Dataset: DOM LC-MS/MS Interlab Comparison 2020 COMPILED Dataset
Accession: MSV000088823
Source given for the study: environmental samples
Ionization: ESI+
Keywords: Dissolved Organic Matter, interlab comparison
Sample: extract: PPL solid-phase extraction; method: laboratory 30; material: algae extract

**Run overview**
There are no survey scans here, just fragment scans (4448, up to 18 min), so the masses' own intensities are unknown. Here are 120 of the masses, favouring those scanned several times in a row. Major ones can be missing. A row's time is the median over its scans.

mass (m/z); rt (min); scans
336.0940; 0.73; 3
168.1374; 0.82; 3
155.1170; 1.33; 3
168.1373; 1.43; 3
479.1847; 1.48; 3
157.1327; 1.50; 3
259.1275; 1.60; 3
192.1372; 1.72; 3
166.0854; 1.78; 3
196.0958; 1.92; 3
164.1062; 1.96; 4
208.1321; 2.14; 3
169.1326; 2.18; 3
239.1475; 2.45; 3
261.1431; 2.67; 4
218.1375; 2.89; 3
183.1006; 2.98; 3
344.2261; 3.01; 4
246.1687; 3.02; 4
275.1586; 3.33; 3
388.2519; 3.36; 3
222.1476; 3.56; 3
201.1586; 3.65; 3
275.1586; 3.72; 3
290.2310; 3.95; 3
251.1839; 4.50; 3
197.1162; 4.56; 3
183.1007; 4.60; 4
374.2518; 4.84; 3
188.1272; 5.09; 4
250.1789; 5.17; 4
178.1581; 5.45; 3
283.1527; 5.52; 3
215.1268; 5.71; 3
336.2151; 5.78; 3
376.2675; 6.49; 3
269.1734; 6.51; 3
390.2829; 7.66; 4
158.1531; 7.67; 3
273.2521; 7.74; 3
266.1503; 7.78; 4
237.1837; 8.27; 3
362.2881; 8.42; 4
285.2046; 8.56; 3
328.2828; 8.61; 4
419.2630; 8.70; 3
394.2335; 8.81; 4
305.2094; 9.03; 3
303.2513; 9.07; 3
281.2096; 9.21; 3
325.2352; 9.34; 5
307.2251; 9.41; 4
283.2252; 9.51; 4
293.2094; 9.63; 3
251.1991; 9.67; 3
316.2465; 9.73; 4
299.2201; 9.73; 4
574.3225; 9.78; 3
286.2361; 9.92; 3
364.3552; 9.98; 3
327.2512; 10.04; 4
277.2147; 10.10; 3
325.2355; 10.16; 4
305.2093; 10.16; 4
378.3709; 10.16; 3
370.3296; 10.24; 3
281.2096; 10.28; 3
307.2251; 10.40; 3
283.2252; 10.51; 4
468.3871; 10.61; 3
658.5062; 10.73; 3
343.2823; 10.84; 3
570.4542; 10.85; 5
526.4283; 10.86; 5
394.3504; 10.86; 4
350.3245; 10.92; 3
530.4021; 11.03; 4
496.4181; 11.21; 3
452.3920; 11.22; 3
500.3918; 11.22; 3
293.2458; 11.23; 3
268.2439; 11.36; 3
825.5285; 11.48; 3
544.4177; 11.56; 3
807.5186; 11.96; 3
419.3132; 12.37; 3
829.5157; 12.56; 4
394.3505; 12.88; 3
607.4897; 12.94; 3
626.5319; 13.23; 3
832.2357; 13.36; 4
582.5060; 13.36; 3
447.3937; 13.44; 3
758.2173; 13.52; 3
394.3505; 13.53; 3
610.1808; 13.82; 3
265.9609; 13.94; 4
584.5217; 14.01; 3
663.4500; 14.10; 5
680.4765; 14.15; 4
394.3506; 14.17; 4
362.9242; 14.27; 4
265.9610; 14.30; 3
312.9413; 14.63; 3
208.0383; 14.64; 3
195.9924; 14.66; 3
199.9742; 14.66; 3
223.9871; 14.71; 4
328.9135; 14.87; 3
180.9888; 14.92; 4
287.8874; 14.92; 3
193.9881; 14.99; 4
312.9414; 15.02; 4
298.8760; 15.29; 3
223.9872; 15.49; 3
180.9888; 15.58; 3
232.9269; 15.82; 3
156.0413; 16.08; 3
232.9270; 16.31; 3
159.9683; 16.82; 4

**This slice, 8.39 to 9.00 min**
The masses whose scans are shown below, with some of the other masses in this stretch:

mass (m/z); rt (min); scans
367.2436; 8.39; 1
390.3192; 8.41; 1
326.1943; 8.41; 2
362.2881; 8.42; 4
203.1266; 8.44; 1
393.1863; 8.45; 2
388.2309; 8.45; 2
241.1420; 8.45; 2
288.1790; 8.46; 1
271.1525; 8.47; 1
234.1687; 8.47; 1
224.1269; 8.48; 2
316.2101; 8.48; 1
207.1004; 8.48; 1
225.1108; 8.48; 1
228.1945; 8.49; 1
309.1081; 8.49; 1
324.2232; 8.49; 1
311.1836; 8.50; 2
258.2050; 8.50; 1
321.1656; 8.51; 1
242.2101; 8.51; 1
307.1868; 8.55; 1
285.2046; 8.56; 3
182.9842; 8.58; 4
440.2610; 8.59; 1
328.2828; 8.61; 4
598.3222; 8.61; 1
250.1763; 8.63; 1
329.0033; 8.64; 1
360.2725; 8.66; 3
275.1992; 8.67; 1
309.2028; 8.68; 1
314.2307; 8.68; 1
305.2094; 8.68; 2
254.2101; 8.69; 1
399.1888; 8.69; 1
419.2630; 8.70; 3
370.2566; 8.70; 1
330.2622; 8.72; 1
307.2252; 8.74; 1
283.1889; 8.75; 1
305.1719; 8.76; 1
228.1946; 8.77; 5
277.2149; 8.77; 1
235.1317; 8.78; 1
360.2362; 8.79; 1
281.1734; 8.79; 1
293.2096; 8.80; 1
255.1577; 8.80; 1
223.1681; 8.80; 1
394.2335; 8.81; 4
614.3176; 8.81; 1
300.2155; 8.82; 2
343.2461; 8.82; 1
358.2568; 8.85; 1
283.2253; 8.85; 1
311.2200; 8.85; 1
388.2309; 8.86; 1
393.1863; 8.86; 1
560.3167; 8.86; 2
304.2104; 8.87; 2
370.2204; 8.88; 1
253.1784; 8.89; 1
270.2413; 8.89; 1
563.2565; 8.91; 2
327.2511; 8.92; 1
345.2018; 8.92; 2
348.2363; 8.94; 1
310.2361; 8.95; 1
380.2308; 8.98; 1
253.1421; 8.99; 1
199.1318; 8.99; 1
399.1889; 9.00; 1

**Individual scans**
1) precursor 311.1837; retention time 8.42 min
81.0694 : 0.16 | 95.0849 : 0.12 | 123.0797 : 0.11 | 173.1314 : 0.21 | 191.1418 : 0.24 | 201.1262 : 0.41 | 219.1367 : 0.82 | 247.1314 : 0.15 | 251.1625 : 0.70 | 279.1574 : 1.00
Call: Likely formula C17H26O5 ([M+H]+, ion C17H27O5+).
Peak formulas, by exact mass: 81.0694 = C6H9+; 95.0849 = C7H11+; 123.0797 = C8H11O+; 173.1314 = C13H17+; 191.1418 = C13H19O+; 201.1262 = C14H17O+; 219.1367 = C14H19O2+ (C3H8O3 lost); 247.1314 = C15H19O3+; 251.1625 = C15H23O3+ (C2H4O2 lost); 279.1574 = C16H23O4+ (CH4O lost)

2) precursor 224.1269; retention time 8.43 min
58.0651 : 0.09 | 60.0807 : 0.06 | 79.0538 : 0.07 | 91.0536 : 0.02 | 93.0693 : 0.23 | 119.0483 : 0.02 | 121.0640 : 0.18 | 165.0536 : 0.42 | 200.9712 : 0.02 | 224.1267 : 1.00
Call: Ion formula C12H18NO3+; adduct and structure open.
Peak formulas, by exact mass: 58.0651 = C3H8N+; 60.0807 = C3H10N+; 79.0538 = C6H7+; 91.0536 = C7H7+; 93.0693 = C7H9+; 119.0483 = C8H7O+; 121.0640 = C8H9O+; 165.0536 = C9H9O3+ (C3H9N lost); 224.1267 = C12H18NO3+ (precursor)

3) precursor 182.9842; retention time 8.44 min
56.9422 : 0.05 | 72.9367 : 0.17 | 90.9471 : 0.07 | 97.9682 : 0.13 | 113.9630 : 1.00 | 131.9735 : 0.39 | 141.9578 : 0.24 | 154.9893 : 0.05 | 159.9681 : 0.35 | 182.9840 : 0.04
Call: Reads as inorganic or metal-containing ion.

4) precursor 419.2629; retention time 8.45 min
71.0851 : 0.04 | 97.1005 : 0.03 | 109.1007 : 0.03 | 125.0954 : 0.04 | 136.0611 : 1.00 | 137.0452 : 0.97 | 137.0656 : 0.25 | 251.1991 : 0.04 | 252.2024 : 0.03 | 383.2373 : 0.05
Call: Ion formula C22H35N4O4+; adduct and structure open. This scan alone may not settle the call.

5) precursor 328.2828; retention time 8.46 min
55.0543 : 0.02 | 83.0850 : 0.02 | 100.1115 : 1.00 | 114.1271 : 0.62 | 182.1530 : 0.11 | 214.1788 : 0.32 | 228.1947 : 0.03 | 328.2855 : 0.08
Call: Ion formula C19H38NO3+; adduct and structure open.
Peak formulas, by exact mass: 100.1115 = C6H14N+; 114.1271 = C7H16N+; 182.1530 = C11H20NO+; 214.1788 = C12H24NO2+; 328.2855 = C19H38NO3+ (precursor)

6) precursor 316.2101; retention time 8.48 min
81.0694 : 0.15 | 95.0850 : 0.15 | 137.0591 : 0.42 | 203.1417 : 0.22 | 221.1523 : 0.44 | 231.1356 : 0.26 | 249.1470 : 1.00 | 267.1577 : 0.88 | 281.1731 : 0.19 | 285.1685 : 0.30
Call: Likely formula C16H26O5 ([M+NH4]+, ion C16H30NO5+).
Structure candidates for C16H26O5 [M+NH4]+, most likely first: 9-(2-methoxy-3,4-dimethyl-5-oxofuran-2-yl)nonanoic acid, COC1(CCCCCCCCC(=O)O)OC(=O)C(C)=C1C (in silico) (10%); other (90%)
Peak formulas, by exact mass: 81.0694 = C6H9+; 95.0850 = C7H11+; 137.0591 = C8H9O2+; 203.1417 = C14H19O+; 221.1523 = C14H21O2+; 249.1470 = C15H21O3+; 267.1577 = C15H23O4+; 281.1731 = C16H25O4+ (H2O + NH3 lost); 285.1685 = C15H25O5+ (CH5N lost)

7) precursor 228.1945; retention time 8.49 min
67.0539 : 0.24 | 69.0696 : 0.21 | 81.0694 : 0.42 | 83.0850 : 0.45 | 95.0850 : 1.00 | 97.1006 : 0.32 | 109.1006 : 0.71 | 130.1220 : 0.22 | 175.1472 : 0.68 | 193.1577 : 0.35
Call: Ion formula C13H26NO2+; adduct and structure open.
Peak formulas, by exact mass: 67.0539 = C5H7+; 69.0696 = C5H9+; 81.0694 = C6H9+; 83.0850 = C6H11+; 95.0850 = C7H11+; 97.1006 = C7H13+; 109.1006 = C8H13+; 130.1220 = C7H16NO+ (C6H10O lost); 175.1472 = C13H19+ (2 H2O + NH3 lost); 193.1577 = C13H21O+ (H2O + NH3 lost)

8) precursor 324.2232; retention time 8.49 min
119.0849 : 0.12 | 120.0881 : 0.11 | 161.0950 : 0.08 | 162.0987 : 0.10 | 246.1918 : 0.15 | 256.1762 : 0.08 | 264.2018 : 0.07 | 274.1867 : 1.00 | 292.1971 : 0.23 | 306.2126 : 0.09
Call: Ion formula C19H31O4+; adduct and structure open. The selected precursor is its M+1 isotope peak.

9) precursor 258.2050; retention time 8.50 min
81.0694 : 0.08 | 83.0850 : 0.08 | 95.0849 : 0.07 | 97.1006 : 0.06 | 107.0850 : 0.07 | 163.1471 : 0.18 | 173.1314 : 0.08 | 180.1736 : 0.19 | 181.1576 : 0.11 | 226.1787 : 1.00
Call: Ion formula C14H28NO3+; adduct and structure open. Class: Fatty Acyls.
Peak formulas, by exact mass: 81.0694 = C6H9+; 83.0850 = C6H11+; 95.0849 = C7H11+; 97.1006 = C7H13+; 107.0850 = C8H11+; 163.1471 = C12H19+; 173.1314 = C13H17+; 180.1736 = C12H22N+ (C2H6O3 lost); 181.1576 = C12H21O+ (C2H7NO2 lost); 226.1787 = C13H24NO2+ (CH4O lost)

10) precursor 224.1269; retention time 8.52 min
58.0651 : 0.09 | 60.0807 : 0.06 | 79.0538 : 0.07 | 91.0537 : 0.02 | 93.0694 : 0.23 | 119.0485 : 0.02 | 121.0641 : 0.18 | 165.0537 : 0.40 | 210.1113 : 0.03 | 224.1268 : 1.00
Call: Ion formula C12H18NO3+; adduct and structure open.
Peak formulas, by exact mass: 58.0651 = C3H8N+; 60.0807 = C3H10N+; 79.0538 = C6H7+; 91.0537 = C7H7+; 93.0694 = C7H9+; 119.0485 = C8H7O+; 121.0641 = C8H9O+; 165.0537 = C9H9O3+ (C3H9N lost); 210.1113 = C11H16NO3+ (CH2 lost); 224.1268 = C12H18NO3+ (precursor)

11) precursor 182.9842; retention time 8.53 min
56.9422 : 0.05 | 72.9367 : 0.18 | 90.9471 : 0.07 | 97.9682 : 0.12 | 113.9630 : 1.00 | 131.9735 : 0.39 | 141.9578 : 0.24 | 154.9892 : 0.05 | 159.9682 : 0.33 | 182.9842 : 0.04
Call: Reads as inorganic or metal-containing ion.

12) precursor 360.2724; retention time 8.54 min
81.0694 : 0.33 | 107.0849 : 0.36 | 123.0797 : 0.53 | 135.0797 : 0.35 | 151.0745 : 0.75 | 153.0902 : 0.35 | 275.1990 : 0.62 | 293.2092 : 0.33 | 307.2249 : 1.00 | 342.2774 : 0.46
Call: Likely formula C19H34O5 ([M+NH4]+, ion C19H38NO5+).
Peak formulas, by exact mass: 81.0694 = C6H9+; 107.0849 = C8H11+; 123.0797 = C8H11O+; 135.0797 = C9H11O+; 151.0745 = C9H11O2+; 153.0902 = C9H13O2+; 275.1990 = C18H27O2+; 293.2092 = C18H29O3+; 307.2249 = C19H31O3+ (2 H2O + NH3 lost)

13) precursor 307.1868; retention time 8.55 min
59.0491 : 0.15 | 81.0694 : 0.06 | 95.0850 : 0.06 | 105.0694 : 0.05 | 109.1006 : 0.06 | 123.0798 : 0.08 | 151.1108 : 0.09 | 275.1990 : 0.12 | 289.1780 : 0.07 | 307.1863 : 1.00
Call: By mass alone: 151.1108 C10H15O+, 123.0798 C8H11O+, 109.1006 C8H13+, 105.0694 C8H9+, 95.0850 C7H11+, 81.0694 C6H9+, 59.0491 C3H7O+. Formula: undetermined. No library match.

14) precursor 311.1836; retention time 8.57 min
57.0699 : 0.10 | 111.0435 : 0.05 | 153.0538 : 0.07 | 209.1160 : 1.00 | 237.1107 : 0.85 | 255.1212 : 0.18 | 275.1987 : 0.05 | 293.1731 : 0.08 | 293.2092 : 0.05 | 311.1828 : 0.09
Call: Likely formula C17H26O5 ([M+H]+, ion C17H27O5+).
Peak formulas, by exact mass: 57.0699 = C4H9+; 111.0435 = C6H7O2+; 153.0538 = C8H9O3+; 209.1160 = C12H17O3+; 237.1107 = C13H17O4+ (C4H10O lost); 255.1212 = C13H19O5+ (C4H8 lost); 293.1731 = C17H25O4+ (H2O lost); 311.1828 = C17H27O5+ (precursor)

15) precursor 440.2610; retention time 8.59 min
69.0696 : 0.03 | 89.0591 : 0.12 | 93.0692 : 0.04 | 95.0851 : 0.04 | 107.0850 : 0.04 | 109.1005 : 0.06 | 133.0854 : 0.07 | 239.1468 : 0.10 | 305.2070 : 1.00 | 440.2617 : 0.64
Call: By mass alone: 133.0854 C6H13O3+, 109.1005 C8H13+, 89.0591 C4H9O2+. Formula: undetermined. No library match.

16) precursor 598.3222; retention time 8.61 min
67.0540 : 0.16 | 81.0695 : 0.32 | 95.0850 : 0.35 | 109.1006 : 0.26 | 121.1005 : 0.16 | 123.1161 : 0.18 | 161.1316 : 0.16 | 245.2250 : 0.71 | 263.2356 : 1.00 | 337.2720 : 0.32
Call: Tentatively the lipid SQMG 18:2 (C27H48O11S, [M+NH4]+).
Peak formulas, by exact mass: 67.0540 = C5H7+; 81.0695 = C6H9+; 95.0850 = C7H11+; 109.1006 = C8H13+; 121.1005 = C9H13+; 123.1161 = C9H15+; 161.1316 = C12H17+; 245.2250 = C18H29+; 263.2356 = C18H31O+; 337.2720 = C21H37O3+

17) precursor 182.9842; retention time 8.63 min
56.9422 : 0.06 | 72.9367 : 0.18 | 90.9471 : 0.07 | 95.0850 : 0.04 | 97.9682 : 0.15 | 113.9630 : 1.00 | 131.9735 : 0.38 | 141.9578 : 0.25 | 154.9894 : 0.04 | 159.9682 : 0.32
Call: Reads as inorganic or metal-containing ion.

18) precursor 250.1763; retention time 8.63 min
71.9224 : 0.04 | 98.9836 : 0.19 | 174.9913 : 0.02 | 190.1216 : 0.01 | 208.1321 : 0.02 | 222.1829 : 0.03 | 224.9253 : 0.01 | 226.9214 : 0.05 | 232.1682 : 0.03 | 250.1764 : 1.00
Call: Ion formula C13H25NNaO2+; adduct and structure open. Another ion of the same compound would help confirm this.

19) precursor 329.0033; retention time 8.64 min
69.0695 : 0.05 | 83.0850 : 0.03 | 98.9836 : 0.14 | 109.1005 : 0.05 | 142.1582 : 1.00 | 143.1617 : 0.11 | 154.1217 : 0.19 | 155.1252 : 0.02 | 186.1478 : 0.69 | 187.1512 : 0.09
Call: By mass alone: 69.0695 C5H9+. Formula: undetermined. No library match.

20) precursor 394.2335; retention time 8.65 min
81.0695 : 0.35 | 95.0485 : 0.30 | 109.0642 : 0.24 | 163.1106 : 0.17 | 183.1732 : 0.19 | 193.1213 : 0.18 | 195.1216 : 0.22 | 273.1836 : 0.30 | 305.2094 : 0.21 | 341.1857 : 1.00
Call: Best ion formula, uncertain: C19H37ClNO5+.
Peak formulas, by exact mass: 81.0695 = C6H9+; 95.0485 = C6H7O+; 109.0642 = C7H9O+; 163.1106 = C11H15O+; 183.1732 = C12H23O+; 193.1213 = C12H17O2+; 195.1216 = C8H19O5+; 341.1857 = C19H30ClO3+ (2 H2O + NH3 lost)

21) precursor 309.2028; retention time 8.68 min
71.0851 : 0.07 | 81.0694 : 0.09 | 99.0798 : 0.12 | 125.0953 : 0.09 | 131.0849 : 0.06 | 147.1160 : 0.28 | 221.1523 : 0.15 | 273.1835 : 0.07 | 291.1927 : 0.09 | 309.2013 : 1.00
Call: Mass differences fit H2O to 291.1927. By mass alone: 125.0953 C8H13O+, 99.0798 C6H11O+, 81.0694 C6H9+, 71.0851 C5H11+. Formula: undetermined. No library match.

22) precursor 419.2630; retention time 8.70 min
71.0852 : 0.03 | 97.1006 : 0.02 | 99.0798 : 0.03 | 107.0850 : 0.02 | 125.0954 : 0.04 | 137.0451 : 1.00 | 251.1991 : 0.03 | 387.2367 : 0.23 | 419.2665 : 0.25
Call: Likely formula C22H34N4O4 ([M+H]+, ion C22H35N4O4+).
Peak formulas, by exact mass: 137.0451 = C5H5N4O+; 387.2367 = C21H31N4O3+ (CH4O lost); 419.2665 = C22H35N4O4+ (precursor)

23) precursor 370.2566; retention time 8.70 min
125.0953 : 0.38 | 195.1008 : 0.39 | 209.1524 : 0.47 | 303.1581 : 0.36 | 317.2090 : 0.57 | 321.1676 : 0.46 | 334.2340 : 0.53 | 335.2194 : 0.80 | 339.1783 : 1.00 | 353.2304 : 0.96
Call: Likely formula C20H32O5 ([M+NH4]+, ion C20H36NO5+).
Peak formulas, by exact mass: 125.0953 = C8H13O+; 195.1008 = C11H15O3+; 209.1524 = C13H21O2+; 317.2090 = C20H29O3+ (2 H2O + NH3 lost); 335.2194 = C20H31O4+ (H2O + NH3 lost); 353.2304 = C20H33O5+ (NH3 lost)

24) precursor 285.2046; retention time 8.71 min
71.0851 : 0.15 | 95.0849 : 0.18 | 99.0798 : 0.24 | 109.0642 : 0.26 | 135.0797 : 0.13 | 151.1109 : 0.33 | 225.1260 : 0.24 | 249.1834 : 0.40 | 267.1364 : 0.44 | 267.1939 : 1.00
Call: Likely formula C16H28O4 ([M+H]+, ion C16H29O4+).
Peak formulas, by exact mass: 71.0851 = C5H11+; 95.0849 = C7H11+; 99.0798 = C6H11O+; 109.0642 = C7H9O+; 135.0797 = C9H11O+; 151.1109 = C10H15O+; 249.1834 = C16H25O2+ (2 H2O lost); 267.1939 = C16H27O3+ (H2O lost)

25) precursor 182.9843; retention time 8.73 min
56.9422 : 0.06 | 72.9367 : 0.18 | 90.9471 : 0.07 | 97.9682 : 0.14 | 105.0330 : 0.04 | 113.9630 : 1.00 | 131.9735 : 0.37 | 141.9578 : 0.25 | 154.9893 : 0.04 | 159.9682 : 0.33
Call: Reads as inorganic or metal-containing ion.

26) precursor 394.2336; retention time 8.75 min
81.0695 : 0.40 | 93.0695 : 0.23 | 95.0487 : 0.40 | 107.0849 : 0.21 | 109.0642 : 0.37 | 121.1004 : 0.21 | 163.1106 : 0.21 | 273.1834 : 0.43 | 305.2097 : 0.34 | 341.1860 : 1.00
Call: Best ion formula, uncertain: C19H37ClNO5+.
Peak formulas, by exact mass: 81.0695 = C6H9+; 93.0695 = C7H9+; 95.0487 = C6H7O+; 107.0849 = C8H11+; 109.0642 = C7H9O+; 121.1004 = C9H13+; 163.1106 = C11H15O+; 341.1860 = C19H30ClO3+ (2 H2O + NH3 lost)

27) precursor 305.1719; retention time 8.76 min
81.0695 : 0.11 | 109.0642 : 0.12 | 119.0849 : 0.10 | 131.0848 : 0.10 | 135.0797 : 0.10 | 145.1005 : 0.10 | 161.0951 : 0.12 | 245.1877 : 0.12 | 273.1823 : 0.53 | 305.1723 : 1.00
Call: Ion formula C18H25O4+; adduct and structure open.
Peak formulas, by exact mass: 81.0695 = C6H9+; 109.0642 = C7H9O+; 119.0849 = C9H11+; 131.0848 = C10H11+; 135.0797 = C9H11O+; 145.1005 = C11H13+; 161.0951 = C11H13O+; 305.1723 = C18H25O4+ (precursor)

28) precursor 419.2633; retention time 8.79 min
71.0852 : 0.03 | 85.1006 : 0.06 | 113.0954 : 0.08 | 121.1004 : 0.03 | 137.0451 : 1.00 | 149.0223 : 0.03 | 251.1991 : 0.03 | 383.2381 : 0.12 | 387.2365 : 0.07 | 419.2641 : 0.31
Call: Likely formula C22H34N4O4 ([M+H]+, ion C22H35N4O4+).
Peak formulas, by exact mass: 85.1006 = C6H13+; 113.0954 = C7H13O+; 137.0451 = C5H5N4O+; 387.2365 = C21H31N4O3+ (CH4O lost); 419.2641 = C22H35N4O4+ (precursor)

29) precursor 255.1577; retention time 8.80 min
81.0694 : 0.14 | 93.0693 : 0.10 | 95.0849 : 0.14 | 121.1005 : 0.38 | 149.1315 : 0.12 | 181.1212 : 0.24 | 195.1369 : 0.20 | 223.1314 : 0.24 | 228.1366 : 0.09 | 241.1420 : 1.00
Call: Likely formula C14H22O4 ([M+H]+, ion C14H23O4+).
Peak formulas, by exact mass: 81.0694 = C6H9+; 93.0693 = C7H9+; 95.0849 = C7H11+; 121.1005 = C9H13+; 149.1315 = C11H17+; 181.1212 = C11H17O2+ (C3H6O2 lost); 195.1369 = C12H19O2+ (C2H4O2 lost); 223.1314 = C13H19O3+ (CH4O lost); 241.1420 = C13H21O4+ (CH2 lost)

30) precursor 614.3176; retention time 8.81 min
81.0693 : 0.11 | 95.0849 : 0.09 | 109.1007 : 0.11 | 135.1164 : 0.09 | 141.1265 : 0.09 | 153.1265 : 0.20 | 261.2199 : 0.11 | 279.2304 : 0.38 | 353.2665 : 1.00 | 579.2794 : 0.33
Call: Likely formula C27H48O12S ([M+NH4]+, ion C27H52NO12S+).
Peak formulas, by exact mass: 81.0693 = C6H9+; 95.0849 = C7H11+; 109.1007 = C8H13+; 135.1164 = C10H15+; 141.1265 = C9H17O+; 153.1265 = C10H17O+; 261.2199 = C18H29O+; 279.2304 = C18H31O2+; 353.2665 = C21H37O4+; 579.2794 = C27H47O11S+ (H2O + NH3 lost)

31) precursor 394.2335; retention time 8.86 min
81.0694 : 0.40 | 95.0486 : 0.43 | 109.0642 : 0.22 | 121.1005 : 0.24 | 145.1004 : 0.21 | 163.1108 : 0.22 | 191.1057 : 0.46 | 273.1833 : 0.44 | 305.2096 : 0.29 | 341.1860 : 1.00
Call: Best ion formula, uncertain: C19H37ClNO5+.
Peak formulas, by exact mass: 81.0694 = C6H9+; 95.0486 = C6H7O+; 109.0642 = C7H9O+; 121.1005 = C9H13+; 145.1004 = C11H13+; 163.1108 = C11H15O+; 191.1057 = C12H15O2+; 341.1860 = C19H30ClO3+ (2 H2O + NH3 lost)

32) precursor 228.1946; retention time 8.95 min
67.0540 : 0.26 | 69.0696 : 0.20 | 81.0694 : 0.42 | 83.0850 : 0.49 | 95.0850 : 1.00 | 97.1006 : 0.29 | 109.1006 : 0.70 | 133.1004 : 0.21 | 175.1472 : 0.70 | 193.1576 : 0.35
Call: Ion formula C13H26NO2+; adduct and structure open. Class: Fatty Acyls.
Peak formulas, by exact mass: 67.0540 = C5H7+; 69.0696 = C5H9+; 81.0694 = C6H9+; 83.0850 = C6H11+; 95.0850 = C7H11+; 97.1006 = C7H13+; 109.1006 = C8H13+; 133.1004 = C10H13+; 175.1472 = C13H19+ (2 H2O + NH3 lost); 193.1576 = C13H21O+ (H2O + NH3 lost)

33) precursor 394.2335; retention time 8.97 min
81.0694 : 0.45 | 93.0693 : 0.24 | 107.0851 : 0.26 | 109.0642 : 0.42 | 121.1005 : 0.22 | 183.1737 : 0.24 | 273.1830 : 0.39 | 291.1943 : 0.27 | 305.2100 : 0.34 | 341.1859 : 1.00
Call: Best ion formula, uncertain: C19H37ClNO5+.
Peak formulas, by exact mass: 81.0694 = C6H9+; 93.0693 = C7H9+; 107.0851 = C8H11+; 109.0642 = C7H9O+; 121.1005 = C9H13+; 183.1737 = C12H23O+; 341.1859 = C19H30ClO3+ (2 H2O + NH3 lost)

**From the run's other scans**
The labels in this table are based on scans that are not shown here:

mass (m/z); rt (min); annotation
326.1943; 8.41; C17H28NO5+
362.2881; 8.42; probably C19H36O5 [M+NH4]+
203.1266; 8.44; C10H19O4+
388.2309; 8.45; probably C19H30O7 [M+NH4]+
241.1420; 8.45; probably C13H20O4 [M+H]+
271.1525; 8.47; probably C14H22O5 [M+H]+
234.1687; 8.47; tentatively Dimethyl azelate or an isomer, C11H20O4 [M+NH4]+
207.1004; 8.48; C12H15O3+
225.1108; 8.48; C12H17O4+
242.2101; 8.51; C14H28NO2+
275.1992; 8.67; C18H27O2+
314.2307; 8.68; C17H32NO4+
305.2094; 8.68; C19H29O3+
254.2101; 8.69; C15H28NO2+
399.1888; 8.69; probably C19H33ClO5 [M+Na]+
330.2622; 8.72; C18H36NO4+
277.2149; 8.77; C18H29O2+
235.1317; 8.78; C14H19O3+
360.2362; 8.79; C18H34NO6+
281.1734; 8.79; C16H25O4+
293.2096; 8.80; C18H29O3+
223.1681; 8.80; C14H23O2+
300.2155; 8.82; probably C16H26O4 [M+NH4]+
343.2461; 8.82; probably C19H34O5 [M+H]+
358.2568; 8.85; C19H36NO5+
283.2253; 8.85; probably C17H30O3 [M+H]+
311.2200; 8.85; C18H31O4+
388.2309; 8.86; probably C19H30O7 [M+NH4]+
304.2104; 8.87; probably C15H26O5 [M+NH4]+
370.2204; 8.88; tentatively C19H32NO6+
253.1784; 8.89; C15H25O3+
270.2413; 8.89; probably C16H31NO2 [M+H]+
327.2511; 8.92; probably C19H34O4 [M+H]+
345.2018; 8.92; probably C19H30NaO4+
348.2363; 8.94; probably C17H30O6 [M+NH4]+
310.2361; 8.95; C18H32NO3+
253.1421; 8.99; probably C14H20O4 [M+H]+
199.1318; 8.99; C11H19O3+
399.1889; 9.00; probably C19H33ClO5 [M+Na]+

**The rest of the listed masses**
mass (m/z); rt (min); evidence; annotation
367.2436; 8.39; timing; probably [M+Na]+ of the molecule that gives 362.2881 (C19H36O5)
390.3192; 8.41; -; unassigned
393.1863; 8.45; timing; probably [M+Na]+ of the molecule that gives 388.2309 (C19H30O7)
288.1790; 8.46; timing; probably [M+NH4]+ of the molecule that gives 271.1525 (C14H22O5)
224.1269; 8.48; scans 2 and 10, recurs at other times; C12H18NO3+ (perhaps background, or a peak's tail)
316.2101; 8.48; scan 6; probably C16H26O5 [M+NH4]+
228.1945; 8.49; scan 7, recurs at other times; C13H26NO2+ (perhaps background, or a peak's tail)
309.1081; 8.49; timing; probably [M+K]+ of the molecule that gives 271.1525 (C14H22O5)
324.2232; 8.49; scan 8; perhaps an isotope peak of C19H31O4+
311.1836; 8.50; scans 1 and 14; probably C17H26O5 [M+H]+
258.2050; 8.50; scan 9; C14H28NO3+
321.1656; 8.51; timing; probably [M+Na]+ of the molecule that gives 316.2101 (C16H26O5)
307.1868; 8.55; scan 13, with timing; probably [M+Na]+ of the molecule that gives 285.2046 (C16H28O4)
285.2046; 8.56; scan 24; probably C16H28O4 [M+H]+
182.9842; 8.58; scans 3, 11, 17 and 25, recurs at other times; probably an inorganic or metal-containing ion (perhaps background, or a peak's tail)
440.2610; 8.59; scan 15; unassigned
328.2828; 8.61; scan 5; C19H38NO3+
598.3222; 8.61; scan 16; tentatively SQMG 18:2, C27H48O11S [M+NH4]+
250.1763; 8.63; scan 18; probably C13H25NNaO2+
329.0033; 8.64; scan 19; unassigned
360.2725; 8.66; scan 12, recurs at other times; probably C19H34O5 [M+NH4]+ (perhaps background, or a peak's tail)
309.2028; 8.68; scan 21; unassigned
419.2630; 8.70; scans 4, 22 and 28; probably C22H34N4O4 [M+H]+
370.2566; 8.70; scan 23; probably C20H32O5 [M+NH4]+
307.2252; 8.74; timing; probably [M+H-2H2O]+ of the molecule that gives 343.2461 (C19H34O5)
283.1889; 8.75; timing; probably [M+H]+ of the molecule that gives 300.2155 (C16H26O4)
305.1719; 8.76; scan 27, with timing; C18H25O4+, though it may just be [M+Na]+ of the molecule that gives 300.2155 (C16H26O4)
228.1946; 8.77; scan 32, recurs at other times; C13H26NO2+ (perhaps background, or a peak's tail)
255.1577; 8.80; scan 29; probably C14H22O4 [M+H]+
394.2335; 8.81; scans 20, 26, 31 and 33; tentatively C19H37ClNO5+
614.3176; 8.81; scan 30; probably C27H48O12S [M+NH4]+
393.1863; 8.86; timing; probably [M+Na]+ of the molecule that gives 388.2309 (C19H30O7)
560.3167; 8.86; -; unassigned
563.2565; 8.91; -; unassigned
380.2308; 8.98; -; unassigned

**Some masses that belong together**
- At 8.42 min, 2 masses probably come from one molecule, C19H36O5: 362.2881 [M+NH4]+ and 367.2436 [M+Na]+.
- At 8.45 min, 2 masses probably come from one molecule, C19H30O7: 388.2309 [M+NH4]+ and 393.1863 [M+Na]+.
- At 8.47 min, 3 masses probably come from one molecule, C14H22O5: 271.1525 [M+H]+, 288.1790 [M+NH4]+ and 309.1081 [M+K]+.
- At 8.48 min, 2 masses probably come from one molecule, C16H26O5: 316.2101 [M+NH4]+ and 321.1656 [M+Na]+.
- At 8.56 min, 2 masses probably come from one molecule, C16H28O4: 285.2046 [M+H]+ and 307.1868 [M+Na]+.
- At 8.82 min, 2 masses probably come from one molecule, C16H26O4: 300.2155 [M+NH4]+ and 283.1889 [M+H]+.
- At 8.82 min, 2 masses probably come from one molecule, C19H34O5: 343.2461 [M+H]+ and 307.2252 [M+H-2H2O]+.
- At 8.86 min, 2 masses probably come from one molecule, C19H30O7: 388.2309 [M+NH4]+ and 393.1863 [M+Na]+.